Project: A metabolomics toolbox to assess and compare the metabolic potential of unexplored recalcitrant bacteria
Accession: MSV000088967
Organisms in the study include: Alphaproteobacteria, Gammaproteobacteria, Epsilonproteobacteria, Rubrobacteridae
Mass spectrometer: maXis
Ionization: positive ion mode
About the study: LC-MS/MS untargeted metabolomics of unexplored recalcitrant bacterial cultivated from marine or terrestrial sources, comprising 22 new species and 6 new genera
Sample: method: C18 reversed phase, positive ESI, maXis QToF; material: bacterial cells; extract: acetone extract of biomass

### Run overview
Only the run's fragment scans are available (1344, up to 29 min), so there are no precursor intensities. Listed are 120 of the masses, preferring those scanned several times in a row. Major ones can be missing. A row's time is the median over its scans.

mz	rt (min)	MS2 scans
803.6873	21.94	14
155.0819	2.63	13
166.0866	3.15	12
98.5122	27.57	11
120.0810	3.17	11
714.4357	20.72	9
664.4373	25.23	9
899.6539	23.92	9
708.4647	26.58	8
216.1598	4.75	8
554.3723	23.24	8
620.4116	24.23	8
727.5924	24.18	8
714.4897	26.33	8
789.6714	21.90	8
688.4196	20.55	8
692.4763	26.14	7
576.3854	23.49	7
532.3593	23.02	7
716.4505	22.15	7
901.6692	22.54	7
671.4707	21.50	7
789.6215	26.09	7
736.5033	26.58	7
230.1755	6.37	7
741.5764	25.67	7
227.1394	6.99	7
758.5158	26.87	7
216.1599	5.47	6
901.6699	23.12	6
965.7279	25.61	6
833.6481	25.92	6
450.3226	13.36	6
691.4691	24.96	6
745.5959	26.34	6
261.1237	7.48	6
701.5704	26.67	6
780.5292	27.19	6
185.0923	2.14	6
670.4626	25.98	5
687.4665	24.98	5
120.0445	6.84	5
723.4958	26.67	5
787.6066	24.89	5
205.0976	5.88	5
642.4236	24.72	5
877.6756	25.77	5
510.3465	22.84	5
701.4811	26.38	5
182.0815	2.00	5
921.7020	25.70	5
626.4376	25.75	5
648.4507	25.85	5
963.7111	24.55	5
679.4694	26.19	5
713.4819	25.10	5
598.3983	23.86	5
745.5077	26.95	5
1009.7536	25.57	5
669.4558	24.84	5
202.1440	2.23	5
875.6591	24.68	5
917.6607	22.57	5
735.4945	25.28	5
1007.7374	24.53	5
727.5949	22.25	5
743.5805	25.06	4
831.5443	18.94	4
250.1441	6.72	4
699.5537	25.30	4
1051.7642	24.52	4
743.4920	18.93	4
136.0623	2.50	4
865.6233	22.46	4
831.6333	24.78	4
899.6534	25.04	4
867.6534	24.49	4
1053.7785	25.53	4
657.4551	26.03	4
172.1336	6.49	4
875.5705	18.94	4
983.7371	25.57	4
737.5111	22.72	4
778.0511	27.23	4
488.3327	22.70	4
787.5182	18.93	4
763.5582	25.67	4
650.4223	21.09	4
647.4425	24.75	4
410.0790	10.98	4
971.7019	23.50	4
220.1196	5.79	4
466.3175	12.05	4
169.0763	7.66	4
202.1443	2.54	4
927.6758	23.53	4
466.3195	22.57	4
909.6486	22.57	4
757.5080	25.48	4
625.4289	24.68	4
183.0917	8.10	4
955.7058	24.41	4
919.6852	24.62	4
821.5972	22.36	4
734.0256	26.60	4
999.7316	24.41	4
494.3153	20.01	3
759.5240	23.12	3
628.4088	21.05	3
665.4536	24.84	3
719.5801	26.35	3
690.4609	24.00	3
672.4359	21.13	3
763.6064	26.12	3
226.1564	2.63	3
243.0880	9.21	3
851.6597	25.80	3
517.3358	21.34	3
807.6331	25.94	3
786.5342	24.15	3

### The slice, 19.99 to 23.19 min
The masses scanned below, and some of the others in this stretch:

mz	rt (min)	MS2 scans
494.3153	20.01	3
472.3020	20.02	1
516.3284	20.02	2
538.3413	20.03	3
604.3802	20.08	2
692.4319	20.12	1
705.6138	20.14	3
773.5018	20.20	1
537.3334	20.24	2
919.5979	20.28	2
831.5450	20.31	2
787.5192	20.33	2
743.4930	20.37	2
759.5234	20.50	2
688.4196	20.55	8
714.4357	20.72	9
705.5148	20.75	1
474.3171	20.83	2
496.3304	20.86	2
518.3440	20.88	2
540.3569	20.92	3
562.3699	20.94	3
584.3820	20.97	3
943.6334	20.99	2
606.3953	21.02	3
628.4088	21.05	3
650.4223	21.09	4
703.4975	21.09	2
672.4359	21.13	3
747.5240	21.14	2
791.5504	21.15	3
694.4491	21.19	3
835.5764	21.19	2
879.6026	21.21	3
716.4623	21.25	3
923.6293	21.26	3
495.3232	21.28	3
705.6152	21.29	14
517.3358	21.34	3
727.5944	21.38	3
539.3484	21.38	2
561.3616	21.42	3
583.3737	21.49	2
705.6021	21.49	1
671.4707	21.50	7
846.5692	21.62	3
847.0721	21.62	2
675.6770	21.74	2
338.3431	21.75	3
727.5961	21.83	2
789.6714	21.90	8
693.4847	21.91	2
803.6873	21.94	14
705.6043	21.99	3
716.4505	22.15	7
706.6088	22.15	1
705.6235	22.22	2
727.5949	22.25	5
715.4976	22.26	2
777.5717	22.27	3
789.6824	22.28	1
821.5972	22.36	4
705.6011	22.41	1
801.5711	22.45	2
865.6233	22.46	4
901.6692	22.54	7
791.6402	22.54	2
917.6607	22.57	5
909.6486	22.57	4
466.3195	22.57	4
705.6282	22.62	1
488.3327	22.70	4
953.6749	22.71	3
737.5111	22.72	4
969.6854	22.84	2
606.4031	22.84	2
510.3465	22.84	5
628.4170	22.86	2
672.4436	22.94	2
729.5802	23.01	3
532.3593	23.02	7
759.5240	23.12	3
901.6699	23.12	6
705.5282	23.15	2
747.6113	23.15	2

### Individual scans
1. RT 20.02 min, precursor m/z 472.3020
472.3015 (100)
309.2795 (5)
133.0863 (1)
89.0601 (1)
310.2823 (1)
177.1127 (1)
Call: By mass alone: 133.0863 C6H13O3+, 89.0601 C4H9O2+. Commonly read as 133.0863 (polyethylene glycol unit), 89.0601 (polyethylene glycol unit), though other structures fit. No formula scored well. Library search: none.

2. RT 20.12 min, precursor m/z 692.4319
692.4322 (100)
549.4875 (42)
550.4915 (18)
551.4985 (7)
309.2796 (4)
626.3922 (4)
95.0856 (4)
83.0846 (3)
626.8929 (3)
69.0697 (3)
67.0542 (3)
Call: By mass alone: 95.0856 C7H11+, 69.0697 C5H9+, 67.0542 C5H7+. No formula scored well. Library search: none.

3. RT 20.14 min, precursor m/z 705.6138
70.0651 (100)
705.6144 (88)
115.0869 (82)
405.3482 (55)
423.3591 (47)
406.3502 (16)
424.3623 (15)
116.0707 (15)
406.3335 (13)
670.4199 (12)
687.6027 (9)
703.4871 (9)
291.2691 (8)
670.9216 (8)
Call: Peaks explained: 423.3591 C25H47N2O3+, 405.3482 C25H45N2O2+, 115.0869 C5H11N2O+, 70.0651 C4H8N+. C43H81N2O5+; most likely C43H80N2O5 as [M+H]+. No structure assigned. Likely class: Carboxylic acids and derivatives.
Ranked candidates for C43H80N2O5 [M+H]+: CCCCCCCCC=CCCCCCCCC(=O)OC(CCCCCCCC=CCCCCCCCC)CC(=O)NC(CCCN)C(=O)O (in silico) 0.16 | other 0.84

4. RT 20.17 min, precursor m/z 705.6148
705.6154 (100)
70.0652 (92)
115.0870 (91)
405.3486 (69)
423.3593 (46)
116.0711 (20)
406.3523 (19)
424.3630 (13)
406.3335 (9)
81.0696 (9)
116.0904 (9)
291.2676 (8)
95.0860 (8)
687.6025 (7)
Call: C43H81N2O5+; most likely C43H80N2O5 as [M+H]+. No structure assigned. Likely class: Carboxylic acids and derivatives.
Ranked candidates for C43H80N2O5 [M+H]+: CCCCCCCCC=CCCCCCCCC(=O)OC(CCCCCCCC=CCCCCCCCC)CC(=O)NC(CCCN)C(=O)O (in silico) 0.16 | other 0.84

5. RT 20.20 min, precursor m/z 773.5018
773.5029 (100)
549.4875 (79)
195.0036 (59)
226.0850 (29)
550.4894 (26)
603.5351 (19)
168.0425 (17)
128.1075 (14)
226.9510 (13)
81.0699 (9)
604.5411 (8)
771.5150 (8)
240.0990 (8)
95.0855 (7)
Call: By mass alone: 128.1075 C7H14NO+, 95.0855 C7H11+, 81.0699 C6H9+. No formula scored well. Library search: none.

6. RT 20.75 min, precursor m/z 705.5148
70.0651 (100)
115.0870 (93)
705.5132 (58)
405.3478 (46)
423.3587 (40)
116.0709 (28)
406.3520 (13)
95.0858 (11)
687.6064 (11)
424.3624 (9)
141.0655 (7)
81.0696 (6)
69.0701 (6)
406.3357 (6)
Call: By mass alone: 141.0655 C6H9N2O2+, 116.0709 C5H10NO2+, 115.0870 C5H11N2O+, 95.0858 C7H11+, 70.0651 C4H8N+. Commonly read as 70.0651 (proline immonium), though other structures fit. No formula scored well. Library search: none.

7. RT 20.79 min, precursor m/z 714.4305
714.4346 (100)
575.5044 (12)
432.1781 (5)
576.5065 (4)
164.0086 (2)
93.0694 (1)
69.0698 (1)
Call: By mass alone: 93.0694 C7H9+, 69.0698 C5H9+. No formula scored well. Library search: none.

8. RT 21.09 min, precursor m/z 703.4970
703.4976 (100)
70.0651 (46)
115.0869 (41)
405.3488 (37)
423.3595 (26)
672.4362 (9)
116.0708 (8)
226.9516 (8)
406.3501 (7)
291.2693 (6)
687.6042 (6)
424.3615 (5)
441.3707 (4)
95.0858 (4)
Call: By mass alone: 116.0708 C5H10NO2+, 115.0869 C5H11N2O+, 95.0858 C7H11+, 70.0651 C4H8N+. Commonly read as 70.0651 (proline immonium), though other structures fit. Formula candidates: C34H67N6O9+ 0.09. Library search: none.

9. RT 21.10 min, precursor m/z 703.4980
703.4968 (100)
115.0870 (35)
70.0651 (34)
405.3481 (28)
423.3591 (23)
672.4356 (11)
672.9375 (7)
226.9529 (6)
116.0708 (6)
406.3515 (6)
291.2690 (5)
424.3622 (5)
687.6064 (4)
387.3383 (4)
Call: By mass alone: 116.0708 C5H10NO2+, 115.0870 C5H11N2O+, 70.0651 C4H8N+. Commonly read as 70.0651 (proline immonium), though other structures fit. No formula scored well. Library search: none.

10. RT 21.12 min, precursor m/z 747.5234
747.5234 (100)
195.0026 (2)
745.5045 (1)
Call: The ion is C38H76NaO12+. This ion alone may not settle the call.

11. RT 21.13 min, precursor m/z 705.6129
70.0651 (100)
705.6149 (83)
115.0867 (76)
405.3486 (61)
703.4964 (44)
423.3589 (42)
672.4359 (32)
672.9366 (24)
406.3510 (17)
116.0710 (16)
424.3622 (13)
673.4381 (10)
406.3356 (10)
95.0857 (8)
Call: C43H81N2O5+; most likely C43H80N2O5 as [M+H]+. No structure assigned. Likely class: Carboxylic acids and derivatives.
Ranked candidates for C43H80N2O5 [M+H]+: CCCCCCCCC=CCCCCCCCC(=O)OC(CCCCCCCC=CCCCCCCCC)CC(=O)NC(CCCN)C(=O)O (in silico) 0.16 | other 0.84

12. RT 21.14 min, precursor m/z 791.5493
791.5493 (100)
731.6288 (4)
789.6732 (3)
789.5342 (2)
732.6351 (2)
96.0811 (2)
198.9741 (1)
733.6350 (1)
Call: Tentative composition C40H80NaO13+. This ion alone may not settle the call.

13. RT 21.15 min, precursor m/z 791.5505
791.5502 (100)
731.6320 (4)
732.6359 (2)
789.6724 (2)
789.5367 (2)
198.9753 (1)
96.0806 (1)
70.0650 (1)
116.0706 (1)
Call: By mass alone: 116.0706 C5H10NO2+, 96.0806 C6H10N+, 70.0650 C4H8N+. Commonly read as 70.0650 (proline immonium), though other structures fit. No formula scored well. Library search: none.

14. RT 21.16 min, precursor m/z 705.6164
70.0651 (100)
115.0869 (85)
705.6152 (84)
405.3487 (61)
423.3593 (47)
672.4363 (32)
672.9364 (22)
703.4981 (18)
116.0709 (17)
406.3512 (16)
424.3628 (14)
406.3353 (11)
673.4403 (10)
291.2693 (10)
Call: Assigned product ions: 405.3487 C25H45N2O2+, 115.0869 C5H11N2O+, 70.0651 C4H8N+. C43H81N2O5+; most likely C43H80N2O5 as [M+H]+. No structure assigned. Likely class: Carboxylic acids and derivatives.
Ranked candidates for C43H80N2O5 [M+H]+: CCCCCCCCC=CCCCCCCCC(=O)OC(CCCCCCCC=CCCCCCCCC)CC(=O)NC(CCCN)C(=O)O (in silico) 0.16 | other 0.84

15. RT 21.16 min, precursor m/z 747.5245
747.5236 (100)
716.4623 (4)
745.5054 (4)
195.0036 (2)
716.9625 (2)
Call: Tentative composition C38H76NaO12+. This ion alone may not settle the call.

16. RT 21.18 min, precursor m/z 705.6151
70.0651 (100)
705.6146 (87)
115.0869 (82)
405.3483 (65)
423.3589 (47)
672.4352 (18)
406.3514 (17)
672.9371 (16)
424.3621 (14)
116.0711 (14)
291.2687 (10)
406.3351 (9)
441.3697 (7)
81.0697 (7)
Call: Assigned ions: 115.0869 C5H11N2O+, 70.0651 C4H8N+. C43H81N2O5+; most likely C43H80N2O5 as [M+H]+. No structure assigned. Likely class: Carboxylic acids and derivatives.
Ranked candidates for C43H80N2O5 [M+H]+: CCCCCCCCC=CCCCCCCCC(=O)OC(CCCCCCCC=CCCCCCCCC)CC(=O)NC(CCCN)C(=O)O (in silico) 0.16 | other 0.84

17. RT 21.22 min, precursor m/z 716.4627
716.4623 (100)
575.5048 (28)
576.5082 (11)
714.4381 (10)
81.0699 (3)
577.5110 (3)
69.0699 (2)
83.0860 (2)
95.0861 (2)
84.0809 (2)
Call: By mass alone: 95.0861 C7H11+, 84.0809 C5H10N+, 83.0860 C6H11+, 81.0699 C6H9+, 69.0699 C5H9+. No formula scored well. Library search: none.

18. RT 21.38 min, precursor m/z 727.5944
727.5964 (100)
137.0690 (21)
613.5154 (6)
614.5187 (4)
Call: C43H80N2NaO5+; most likely C43H80N2O5 as [M+Na]+. No structure assigned. Likely class: Carboxylic acids and derivatives. This ion alone may not settle the call.

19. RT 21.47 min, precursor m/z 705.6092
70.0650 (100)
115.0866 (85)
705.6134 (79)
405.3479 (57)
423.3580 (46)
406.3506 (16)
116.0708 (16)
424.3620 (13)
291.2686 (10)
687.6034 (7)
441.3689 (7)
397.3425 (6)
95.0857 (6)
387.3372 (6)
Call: By mass alone: 116.0708 C5H10NO2+, 115.0866 C5H11N2O+, 95.0857 C7H11+, 70.0650 C4H8N+. Commonly read as 70.0650 (proline immonium), though other structures fit. No formula scored well. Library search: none.

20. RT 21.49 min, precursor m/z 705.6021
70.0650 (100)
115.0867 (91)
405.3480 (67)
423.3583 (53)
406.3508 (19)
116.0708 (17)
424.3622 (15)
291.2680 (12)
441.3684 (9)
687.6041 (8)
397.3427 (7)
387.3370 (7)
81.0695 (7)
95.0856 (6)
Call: By mass alone: 116.0708 C5H10NO2+, 115.0867 C5H11N2O+, 95.0856 C7H11+, 81.0695 C6H9+, 70.0650 C4H8N+. Commonly read as 70.0650 (proline immonium), though other structures fit. No formula scored well. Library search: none.

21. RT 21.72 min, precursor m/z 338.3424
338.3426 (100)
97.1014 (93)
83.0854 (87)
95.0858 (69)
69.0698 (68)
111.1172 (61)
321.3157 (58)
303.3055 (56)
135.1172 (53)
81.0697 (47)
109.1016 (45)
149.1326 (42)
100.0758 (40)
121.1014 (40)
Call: The ion is C22H44NO+. Likely class: Fatty Acyls.

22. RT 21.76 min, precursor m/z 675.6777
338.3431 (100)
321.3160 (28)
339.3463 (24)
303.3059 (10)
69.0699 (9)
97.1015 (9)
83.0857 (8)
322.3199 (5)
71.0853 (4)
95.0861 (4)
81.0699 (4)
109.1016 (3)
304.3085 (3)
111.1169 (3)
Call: Assigned ions: 338.3431 C22H44NO+, 321.3160 C22H41O+, 303.3059 C22H39+. The ion is C44H87N2O2+. Likely class: Fatty Acyls.

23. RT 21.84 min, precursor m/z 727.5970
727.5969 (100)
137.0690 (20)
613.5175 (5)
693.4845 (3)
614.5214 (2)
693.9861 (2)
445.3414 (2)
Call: C43H80N2NaO5+; most likely C43H80N2O5 as [M+Na]+. No structure assigned. Likely class: Carboxylic acids and derivatives. This ion alone may not settle the call.

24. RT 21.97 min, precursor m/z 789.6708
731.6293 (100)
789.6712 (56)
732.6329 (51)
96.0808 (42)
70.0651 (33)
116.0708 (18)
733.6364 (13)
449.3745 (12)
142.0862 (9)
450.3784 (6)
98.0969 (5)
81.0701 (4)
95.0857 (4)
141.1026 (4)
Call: By mass alone: 116.0708 C5H10NO2+, 98.0969 C6H12N+, 96.0808 C6H10N+, 70.0651 C4H8N+. Commonly read as 70.0651 (proline immonium), though other structures fit. No formula scored well. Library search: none.

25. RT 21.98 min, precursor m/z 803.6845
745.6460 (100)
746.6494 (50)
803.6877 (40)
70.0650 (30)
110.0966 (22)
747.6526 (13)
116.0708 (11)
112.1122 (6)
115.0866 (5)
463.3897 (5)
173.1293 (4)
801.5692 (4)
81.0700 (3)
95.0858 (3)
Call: By mass alone: 116.0708 C5H10NO2+, 115.0866 C5H11N2O+, 112.1122 C7H14N+, 110.0966 C7H12N+, 70.0650 C4H8N+. Commonly read as 70.0650 (proline immonium), though other structures fit. No formula scored well. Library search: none.

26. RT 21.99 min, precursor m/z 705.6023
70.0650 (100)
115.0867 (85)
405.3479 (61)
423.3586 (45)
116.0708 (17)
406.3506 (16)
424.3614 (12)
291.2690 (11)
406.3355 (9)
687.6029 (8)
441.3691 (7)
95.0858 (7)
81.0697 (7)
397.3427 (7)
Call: By mass alone: 116.0708 C5H10NO2+, 115.0867 C5H11N2O+, 95.0858 C7H11+, 81.0697 C6H9+, 70.0650 C4H8N+. Commonly read as 70.0650 (proline immonium), though other structures fit. No formula scored well. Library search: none.

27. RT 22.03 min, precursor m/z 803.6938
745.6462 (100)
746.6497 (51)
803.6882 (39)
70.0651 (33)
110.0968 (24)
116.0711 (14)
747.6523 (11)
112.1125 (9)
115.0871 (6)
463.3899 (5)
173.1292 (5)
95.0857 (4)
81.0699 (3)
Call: By mass alone: 116.0711 C5H10NO2+, 115.0871 C5H11N2O+, 112.1125 C7H14N+, 110.0968 C7H12N+, 70.0651 C4H8N+. Commonly read as 70.0651 (proline immonium), though other structures fit. No formula scored well. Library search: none.

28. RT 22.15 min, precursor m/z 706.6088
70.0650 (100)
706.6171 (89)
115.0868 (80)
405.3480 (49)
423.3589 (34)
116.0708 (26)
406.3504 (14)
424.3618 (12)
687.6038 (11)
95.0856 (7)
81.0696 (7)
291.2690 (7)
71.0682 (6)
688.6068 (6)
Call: By mass alone: 116.0708 C5H10NO2+, 115.0868 C5H11N2O+, 95.0856 C7H11+, 81.0696 C6H9+, 70.0650 C4H8N+. Commonly read as 70.0650 (proline immonium), though other structures fit. No formula scored well. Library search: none.

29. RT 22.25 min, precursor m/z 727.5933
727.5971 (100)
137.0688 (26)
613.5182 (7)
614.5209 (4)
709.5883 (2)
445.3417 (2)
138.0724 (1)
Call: C43H80N2NaO5+; most likely C43H80N2O5 as [M+Na]+. No structure assigned. This ion alone may not settle the call.

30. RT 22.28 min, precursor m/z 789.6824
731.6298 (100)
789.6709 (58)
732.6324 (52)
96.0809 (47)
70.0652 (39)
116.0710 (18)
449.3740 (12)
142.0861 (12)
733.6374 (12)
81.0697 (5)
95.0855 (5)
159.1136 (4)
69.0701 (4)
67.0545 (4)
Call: By mass alone: 116.0710 C5H10NO2+, 96.0809 C6H10N+, 95.0855 C7H11+, 81.0697 C6H9+, 70.0652 C4H8N+. Commonly read as 70.0652 (proline immonium), though other structures fit. No formula scored well. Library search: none.

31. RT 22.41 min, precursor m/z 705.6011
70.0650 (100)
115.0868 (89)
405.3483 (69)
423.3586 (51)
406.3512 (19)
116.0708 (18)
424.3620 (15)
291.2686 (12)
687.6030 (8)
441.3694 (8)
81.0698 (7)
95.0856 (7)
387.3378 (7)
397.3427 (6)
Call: By mass alone: 116.0708 C5H10NO2+, 115.0868 C5H11N2O+, 95.0856 C7H11+, 81.0698 C6H9+, 70.0650 C4H8N+. Commonly read as 70.0650 (proline immonium), though other structures fit. No formula scored well. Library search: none.

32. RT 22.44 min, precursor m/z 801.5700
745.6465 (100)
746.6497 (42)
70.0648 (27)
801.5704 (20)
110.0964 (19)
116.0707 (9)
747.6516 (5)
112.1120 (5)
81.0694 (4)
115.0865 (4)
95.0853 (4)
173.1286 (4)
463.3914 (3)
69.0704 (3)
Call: By mass alone: 116.0707 C5H10NO2+, 110.0964 C7H12N+, 70.0648 C4H8N+. Commonly read as 70.0648 (proline immonium), though other structures fit. No formula scored well. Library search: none.

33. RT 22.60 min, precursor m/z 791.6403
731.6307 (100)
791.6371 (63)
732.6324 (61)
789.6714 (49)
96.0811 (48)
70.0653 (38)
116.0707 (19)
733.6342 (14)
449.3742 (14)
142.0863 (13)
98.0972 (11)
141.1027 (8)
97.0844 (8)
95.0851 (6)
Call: By mass alone: 141.1027 C7H13N2O+, 116.0707 C5H10NO2+, 98.0972 C6H12N+, 96.0811 C6H10N+, 70.0653 C4H8N+. Commonly read as 70.0653 (proline immonium), though other structures fit. No formula scored well. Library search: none.

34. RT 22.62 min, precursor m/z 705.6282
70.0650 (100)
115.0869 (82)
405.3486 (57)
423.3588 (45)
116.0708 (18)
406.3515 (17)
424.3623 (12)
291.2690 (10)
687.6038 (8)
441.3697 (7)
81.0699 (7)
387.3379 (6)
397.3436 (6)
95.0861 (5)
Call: By mass alone: 116.0708 C5H10NO2+, 115.0869 C5H11N2O+, 95.0861 C7H11+, 81.0699 C6H9+, 70.0650 C4H8N+. Commonly read as 70.0650 (proline immonium), though other structures fit. No formula scored well. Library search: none.

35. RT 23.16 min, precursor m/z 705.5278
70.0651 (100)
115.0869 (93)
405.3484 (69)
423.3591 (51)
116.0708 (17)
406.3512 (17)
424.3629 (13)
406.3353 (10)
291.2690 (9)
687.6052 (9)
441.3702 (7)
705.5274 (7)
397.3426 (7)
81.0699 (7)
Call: By mass alone: 116.0708 C5H10NO2+, 115.0869 C5H11N2O+, 81.0699 C6H9+, 70.0651 C4H8N+. Commonly read as 70.0651 (proline immonium), though other structures fit. No formula scored well. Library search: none.

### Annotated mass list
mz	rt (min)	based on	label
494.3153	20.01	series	likely an ethoxylated polymer, in a series 44.026 Da apart in neutral mass
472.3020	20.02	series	likely an ethoxylated polymer, in a series 44.026 Da apart in neutral mass
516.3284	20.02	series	likely an ethoxylated polymer, in a series 44.026 Da apart in neutral mass
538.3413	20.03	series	likely an ethoxylated polymer, in a series 44.026 Da apart in neutral mass
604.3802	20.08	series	likely an ethoxylated polymer, in a series 44.026 Da apart in neutral mass
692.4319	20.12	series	likely an ethoxylated polymer, in a series 44.026 Da apart in neutral mass
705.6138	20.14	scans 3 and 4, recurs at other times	probably C43H80N2O5 [M+H]+ (perhaps background, or a peak's tail)
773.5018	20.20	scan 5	unknown
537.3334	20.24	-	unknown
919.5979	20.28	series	likely an ethoxylated polymer, in a series 44.026 Da apart in neutral mass
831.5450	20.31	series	likely an ethoxylated polymer, in a series 44.026 Da apart in neutral mass
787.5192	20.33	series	likely an ethoxylated polymer, in a series 44.026 Da apart in neutral mass
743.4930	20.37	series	likely an ethoxylated polymer, in a series 44.026 Da apart in neutral mass
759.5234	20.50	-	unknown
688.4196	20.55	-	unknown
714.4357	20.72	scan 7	unknown
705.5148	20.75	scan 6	unknown
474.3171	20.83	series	likely an ethoxylated polymer, in a series 44.026 Da apart in neutral mass
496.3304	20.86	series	likely an ethoxylated polymer, in a series 44.026 Da apart in neutral mass
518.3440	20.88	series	likely an ethoxylated polymer, in a series 44.026 Da apart in neutral mass
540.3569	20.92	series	likely an ethoxylated polymer, in a series 44.026 Da apart in neutral mass
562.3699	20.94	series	likely an ethoxylated polymer, in a series 44.026 Da apart in neutral mass
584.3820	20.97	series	likely an ethoxylated polymer, in a series 44.026 Da apart in neutral mass
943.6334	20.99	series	likely an ethoxylated polymer, in a series 44.026 Da apart in neutral mass
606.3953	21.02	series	likely an ethoxylated polymer, in a series 44.026 Da apart in neutral mass
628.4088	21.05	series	likely an ethoxylated polymer, in a series 44.026 Da apart in neutral mass
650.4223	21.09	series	likely an ethoxylated polymer, in a series 44.026 Da apart in neutral mass
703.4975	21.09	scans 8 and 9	unknown
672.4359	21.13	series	likely an ethoxylated polymer, in a series 44.026 Da apart in neutral mass
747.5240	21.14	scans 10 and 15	probably C38H76NaO12+
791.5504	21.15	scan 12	tentatively C40H80NaO13+
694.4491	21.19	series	likely an ethoxylated polymer, in a series 44.026 Da apart in neutral mass
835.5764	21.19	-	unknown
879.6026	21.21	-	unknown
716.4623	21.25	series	likely an ethoxylated polymer, in a series 44.026 Da apart in neutral mass
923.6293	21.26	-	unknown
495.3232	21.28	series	likely an ethoxylated polymer, in a series 44.026 Da apart in neutral mass
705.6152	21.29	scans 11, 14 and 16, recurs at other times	probably C43H80N2O5 [M+H]+ (perhaps background, or a peak's tail)
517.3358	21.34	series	likely an ethoxylated polymer, in a series 44.026 Da apart in neutral mass
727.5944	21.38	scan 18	probably C43H80N2O5 [M+Na]+
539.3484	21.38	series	likely an ethoxylated polymer, in a series 44.026 Da apart in neutral mass
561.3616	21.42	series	likely an ethoxylated polymer, in a series 44.026 Da apart in neutral mass
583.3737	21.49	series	likely an ethoxylated polymer, in a series 44.026 Da apart in neutral mass
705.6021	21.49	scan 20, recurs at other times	unknown (perhaps background, or a peak's tail)
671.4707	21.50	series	likely an ethoxylated polymer, in a series 44.026 Da apart in neutral mass
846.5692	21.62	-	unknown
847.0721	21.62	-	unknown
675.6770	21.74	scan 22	C44H87N2O2+
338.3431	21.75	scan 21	C22H44NO+
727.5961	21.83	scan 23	probably C43H80N2O5 [M+Na]+
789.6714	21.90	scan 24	unknown
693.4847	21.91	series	likely an ethoxylated polymer, in a series 44.026 Da apart in neutral mass
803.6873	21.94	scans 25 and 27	unknown
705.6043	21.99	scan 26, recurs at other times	unknown (perhaps background, or a peak's tail)
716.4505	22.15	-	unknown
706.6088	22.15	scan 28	unknown
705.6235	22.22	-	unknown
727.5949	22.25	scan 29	probably C43H80N2O5 [M+Na]+
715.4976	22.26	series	likely an ethoxylated polymer, in a series 44.026 Da apart in neutral mass
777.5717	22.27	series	likely an ethoxylated polymer, in a series 44.026 Da apart in neutral mass
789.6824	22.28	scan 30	unknown
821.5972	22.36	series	likely an ethoxylated polymer, in a series 44.026 Da apart in neutral mass
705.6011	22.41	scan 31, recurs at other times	unknown (perhaps background, or a peak's tail)
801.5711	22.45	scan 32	unknown
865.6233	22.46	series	likely an ethoxylated polymer, in a series 44.026 Da apart in neutral mass
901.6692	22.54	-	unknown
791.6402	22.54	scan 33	unknown
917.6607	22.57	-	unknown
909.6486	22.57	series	likely an ethoxylated polymer, in a series 44.026 Da apart in neutral mass
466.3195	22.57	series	likely an ethoxylated polymer, in a series 44.026 Da apart in neutral mass
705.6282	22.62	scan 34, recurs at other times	unknown (perhaps background, or a peak's tail)
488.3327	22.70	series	likely an ethoxylated polymer, in a series 44.026 Da apart in neutral mass
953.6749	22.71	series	likely an ethoxylated polymer, in a series 44.026 Da apart in neutral mass
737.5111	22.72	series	likely an ethoxylated polymer, in a series 44.026 Da apart in neutral mass
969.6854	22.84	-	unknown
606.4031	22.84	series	likely an ethoxylated polymer, in a series 44.026 Da apart in neutral mass
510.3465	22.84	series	likely an ethoxylated polymer, in a series 44.026 Da apart in neutral mass
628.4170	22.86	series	likely an ethoxylated polymer, in a series 44.026 Da apart in neutral mass
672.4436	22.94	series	likely an ethoxylated polymer, in a series 44.026 Da apart in neutral mass
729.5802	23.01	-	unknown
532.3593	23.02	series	likely an ethoxylated polymer, in a series 44.026 Da apart in neutral mass
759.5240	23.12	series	likely an ethoxylated polymer, in a series 44.026 Da apart in neutral mass
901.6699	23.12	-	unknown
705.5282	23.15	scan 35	unknown
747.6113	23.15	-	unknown